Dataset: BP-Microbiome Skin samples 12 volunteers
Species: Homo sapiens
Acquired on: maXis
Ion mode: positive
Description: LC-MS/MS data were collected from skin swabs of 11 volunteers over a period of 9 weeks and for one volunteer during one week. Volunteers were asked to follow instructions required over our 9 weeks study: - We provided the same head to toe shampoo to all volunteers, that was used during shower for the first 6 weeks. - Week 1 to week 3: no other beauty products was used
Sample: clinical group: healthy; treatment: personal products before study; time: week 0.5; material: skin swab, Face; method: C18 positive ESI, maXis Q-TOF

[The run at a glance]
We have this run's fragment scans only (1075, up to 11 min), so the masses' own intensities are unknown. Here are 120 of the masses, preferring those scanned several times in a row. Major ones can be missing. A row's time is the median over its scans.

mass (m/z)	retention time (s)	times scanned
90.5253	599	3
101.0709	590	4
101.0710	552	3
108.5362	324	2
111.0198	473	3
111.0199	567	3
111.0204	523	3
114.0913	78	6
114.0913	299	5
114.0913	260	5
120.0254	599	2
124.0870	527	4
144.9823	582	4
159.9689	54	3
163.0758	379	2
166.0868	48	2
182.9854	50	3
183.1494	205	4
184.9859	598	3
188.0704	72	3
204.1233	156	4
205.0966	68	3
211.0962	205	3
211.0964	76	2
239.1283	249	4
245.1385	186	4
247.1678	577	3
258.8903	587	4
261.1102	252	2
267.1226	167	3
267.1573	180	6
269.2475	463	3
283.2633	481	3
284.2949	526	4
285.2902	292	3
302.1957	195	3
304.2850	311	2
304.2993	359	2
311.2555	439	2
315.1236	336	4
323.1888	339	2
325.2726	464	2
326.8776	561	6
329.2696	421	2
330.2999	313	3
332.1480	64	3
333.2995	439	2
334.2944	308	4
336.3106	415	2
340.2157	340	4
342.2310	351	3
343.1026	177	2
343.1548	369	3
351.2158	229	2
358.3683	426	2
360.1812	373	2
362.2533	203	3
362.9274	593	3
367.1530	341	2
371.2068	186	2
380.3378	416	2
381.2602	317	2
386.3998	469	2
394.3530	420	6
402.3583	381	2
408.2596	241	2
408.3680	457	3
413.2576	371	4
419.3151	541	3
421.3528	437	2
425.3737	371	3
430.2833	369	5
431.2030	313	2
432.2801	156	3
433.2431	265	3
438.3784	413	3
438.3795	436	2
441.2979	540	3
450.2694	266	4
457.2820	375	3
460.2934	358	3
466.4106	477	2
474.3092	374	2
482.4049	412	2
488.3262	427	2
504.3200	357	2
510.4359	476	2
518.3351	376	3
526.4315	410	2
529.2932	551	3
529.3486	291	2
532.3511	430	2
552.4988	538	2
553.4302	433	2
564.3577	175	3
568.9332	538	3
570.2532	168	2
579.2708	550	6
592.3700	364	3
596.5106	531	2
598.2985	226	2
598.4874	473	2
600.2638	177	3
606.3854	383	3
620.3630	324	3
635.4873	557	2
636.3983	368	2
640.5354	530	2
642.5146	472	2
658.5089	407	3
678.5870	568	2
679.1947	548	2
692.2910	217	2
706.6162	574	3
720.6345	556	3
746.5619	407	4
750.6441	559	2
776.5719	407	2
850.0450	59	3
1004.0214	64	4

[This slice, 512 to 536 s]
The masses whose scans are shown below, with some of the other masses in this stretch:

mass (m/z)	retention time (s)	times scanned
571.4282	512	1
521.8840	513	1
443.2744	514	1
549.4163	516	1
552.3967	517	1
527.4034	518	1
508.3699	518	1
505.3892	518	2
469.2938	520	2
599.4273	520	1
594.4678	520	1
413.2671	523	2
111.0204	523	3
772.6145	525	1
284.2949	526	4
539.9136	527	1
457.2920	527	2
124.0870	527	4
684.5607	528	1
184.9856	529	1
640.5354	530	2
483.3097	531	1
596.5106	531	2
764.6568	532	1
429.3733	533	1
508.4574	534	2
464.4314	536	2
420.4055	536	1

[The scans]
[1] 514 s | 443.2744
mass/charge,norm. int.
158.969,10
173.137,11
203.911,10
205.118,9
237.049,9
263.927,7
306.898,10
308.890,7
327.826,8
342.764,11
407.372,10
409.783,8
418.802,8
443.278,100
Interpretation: Ion formula probably C25H40NaO5+. Another ion of the same compound would help confirm this.

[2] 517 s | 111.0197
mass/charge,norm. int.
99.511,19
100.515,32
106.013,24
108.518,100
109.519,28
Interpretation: Ion formula probably C2H8O3P+. This scan alone may not settle the call. Some main peaks are unassigned, so the spectrum may be mixed.

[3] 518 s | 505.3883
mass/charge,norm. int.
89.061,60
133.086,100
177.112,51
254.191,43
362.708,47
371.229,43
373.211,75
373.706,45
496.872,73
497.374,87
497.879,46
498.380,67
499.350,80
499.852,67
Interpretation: By mass alone: 89.061 C4H9O2+. Formula: undetermined. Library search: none.

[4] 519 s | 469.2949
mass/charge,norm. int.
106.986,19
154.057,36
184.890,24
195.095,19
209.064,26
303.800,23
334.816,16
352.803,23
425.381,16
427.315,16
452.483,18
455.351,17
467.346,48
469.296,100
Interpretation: Ion formula probably C27H42NaO5+. Another ion of the same compound would help confirm this. Some main peaks are unassigned, so the spectrum may be mixed.

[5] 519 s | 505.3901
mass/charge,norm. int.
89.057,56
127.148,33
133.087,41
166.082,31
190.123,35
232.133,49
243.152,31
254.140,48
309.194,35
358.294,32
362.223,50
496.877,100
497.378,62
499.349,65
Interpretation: By mass alone: 127.148 C9H19+. Formula: undetermined. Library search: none.

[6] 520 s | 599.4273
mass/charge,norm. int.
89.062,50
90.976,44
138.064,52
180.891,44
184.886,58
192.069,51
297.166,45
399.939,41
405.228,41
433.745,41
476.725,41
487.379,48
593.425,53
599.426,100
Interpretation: Ion formula probably C35H60NaO6+. Another ion of the same compound would help confirm this. Some main peaks are unassigned, so the spectrum may be mixed.

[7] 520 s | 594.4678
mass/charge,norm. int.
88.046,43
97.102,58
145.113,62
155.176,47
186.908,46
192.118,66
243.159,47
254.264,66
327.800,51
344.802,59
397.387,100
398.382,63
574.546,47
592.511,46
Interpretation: Ion formula probably C35H64NO6+. This scan alone may not settle the call. Some main peaks are unassigned, so the spectrum may be mixed.

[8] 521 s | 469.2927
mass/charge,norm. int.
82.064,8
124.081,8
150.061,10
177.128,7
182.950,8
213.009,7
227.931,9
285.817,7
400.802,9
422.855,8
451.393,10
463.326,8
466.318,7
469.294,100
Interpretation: Ion formula probably C27H42NaO5+. Another ion of the same compound would help confirm this.

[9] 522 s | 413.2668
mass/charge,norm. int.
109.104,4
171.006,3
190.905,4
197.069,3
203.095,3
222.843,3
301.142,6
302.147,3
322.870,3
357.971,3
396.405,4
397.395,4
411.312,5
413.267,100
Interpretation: Ion formula probably C24H38NaO4+.

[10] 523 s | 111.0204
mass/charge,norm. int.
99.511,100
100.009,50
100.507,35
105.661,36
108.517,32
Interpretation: Ion formula probably C2H8O3P+. This scan alone may not settle the call. Some main peaks are unassigned, so the spectrum may be mixed.

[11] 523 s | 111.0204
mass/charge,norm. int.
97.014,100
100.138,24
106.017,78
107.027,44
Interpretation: Ion formula probably C2H8O3P+. This scan alone may not settle the call. Some main peaks are unassigned, so the spectrum may be mixed.

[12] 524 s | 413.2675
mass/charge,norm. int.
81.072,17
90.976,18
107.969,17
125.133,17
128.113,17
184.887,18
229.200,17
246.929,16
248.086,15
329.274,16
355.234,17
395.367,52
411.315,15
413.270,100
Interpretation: Ion formula C24H38NaO4+; adduct and structure open. This scan alone may not settle the call. Some main peaks are unassigned, so the spectrum may be mixed.

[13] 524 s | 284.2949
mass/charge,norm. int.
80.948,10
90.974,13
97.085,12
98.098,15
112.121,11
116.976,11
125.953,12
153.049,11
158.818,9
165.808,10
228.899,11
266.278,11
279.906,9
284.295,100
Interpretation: Ion formula probably C18H38NO+.

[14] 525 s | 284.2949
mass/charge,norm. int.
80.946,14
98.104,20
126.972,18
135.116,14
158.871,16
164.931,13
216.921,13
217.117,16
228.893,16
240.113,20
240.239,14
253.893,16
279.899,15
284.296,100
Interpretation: Ion formula probably C18H38NO+. Some main peaks are unassigned, so the spectrum may be mixed.

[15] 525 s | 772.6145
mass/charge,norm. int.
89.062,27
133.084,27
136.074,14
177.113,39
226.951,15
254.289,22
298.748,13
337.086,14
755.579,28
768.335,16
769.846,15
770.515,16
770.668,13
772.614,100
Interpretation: Ion formula probably C40H86NO12+. Some main peaks are unassigned, so the spectrum may be mixed.

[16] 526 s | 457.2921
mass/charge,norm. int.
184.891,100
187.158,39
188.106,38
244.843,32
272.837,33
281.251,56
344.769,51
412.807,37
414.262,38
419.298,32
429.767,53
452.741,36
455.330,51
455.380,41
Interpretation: Ion formula probably C26H42NaO5+. Another ion of the same compound would help confirm this. Some main peaks are unassigned, so the spectrum may be mixed.

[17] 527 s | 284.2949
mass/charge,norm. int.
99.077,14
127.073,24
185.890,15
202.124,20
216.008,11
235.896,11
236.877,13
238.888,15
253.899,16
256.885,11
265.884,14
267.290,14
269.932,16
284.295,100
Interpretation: Ion formula probably C18H38NO+. This scan alone may not settle the call. Some main peaks are unassigned, so the spectrum may be mixed.

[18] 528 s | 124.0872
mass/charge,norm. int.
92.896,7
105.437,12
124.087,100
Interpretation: Ion formula C6H10N3+; adduct and structure open. This scan alone may not settle the call.

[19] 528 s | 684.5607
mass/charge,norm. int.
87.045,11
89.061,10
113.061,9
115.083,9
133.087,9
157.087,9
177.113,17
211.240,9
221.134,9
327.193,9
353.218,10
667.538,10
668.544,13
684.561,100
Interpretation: Ion formula probably C36H78NO10+. This scan alone may not settle the call.

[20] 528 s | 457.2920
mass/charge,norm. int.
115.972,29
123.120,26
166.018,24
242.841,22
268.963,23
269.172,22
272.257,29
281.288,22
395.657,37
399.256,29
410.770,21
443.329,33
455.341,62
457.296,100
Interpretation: Ion formula probably C26H42NaO5+. Another ion of the same compound would help confirm this. Some main peaks are unassigned, so the spectrum may be mixed.

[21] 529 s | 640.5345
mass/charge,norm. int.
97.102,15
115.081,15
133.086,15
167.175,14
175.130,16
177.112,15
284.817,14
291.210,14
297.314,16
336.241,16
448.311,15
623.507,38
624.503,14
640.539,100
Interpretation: Ion formula probably C34H74NO9+. This scan alone may not settle the call.

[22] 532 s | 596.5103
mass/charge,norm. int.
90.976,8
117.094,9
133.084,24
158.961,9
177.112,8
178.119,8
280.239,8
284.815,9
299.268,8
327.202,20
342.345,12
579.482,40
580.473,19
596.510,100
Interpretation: Ion formula probably C32H70NO8+.

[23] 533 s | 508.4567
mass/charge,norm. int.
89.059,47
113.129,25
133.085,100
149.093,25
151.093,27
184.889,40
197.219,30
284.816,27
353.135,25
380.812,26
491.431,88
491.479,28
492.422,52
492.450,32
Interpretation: Ion formula probably C28H62NO6+. Some main peaks are unassigned, so the spectrum may be mixed.

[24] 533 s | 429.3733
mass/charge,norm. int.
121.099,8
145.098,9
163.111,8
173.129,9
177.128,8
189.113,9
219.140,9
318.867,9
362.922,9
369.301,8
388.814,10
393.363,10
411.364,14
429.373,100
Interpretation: Ion formula probably C29H49O2+.

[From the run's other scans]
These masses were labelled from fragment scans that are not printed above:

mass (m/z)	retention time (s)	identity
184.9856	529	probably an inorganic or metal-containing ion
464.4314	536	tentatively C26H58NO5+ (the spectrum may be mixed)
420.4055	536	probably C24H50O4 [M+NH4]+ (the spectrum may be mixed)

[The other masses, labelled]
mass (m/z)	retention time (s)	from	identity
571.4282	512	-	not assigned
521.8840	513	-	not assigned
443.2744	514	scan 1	tentatively C25H40NaO5+
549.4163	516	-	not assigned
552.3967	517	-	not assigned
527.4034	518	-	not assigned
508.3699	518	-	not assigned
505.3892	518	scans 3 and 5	not assigned
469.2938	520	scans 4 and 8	tentatively C27H42NaO5+ (the spectrum may be mixed)
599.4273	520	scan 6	tentatively C35H60NaO6+ (the spectrum may be mixed)
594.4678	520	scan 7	tentatively C35H64NO6+ (the spectrum may be mixed)
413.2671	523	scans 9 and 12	tentatively C24H38NaO4+
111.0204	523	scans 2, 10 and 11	tentatively C2H8O3P+ (the spectrum may be mixed)
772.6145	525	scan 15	tentatively C40H86NO12+ (the spectrum may be mixed)
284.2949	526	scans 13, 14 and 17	tentatively C18H38NO+
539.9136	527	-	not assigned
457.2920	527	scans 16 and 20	tentatively C26H42NaO5+ (the spectrum may be mixed)
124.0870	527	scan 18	probably C6H10N3+
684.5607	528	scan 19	tentatively C36H78NO10+
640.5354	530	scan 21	tentatively C34H74NO9+
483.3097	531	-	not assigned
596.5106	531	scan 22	tentatively C32H70NO8+
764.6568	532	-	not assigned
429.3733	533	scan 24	tentatively C29H49O2+
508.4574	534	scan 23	tentatively C28H62NO6+ (the spectrum may be mixed)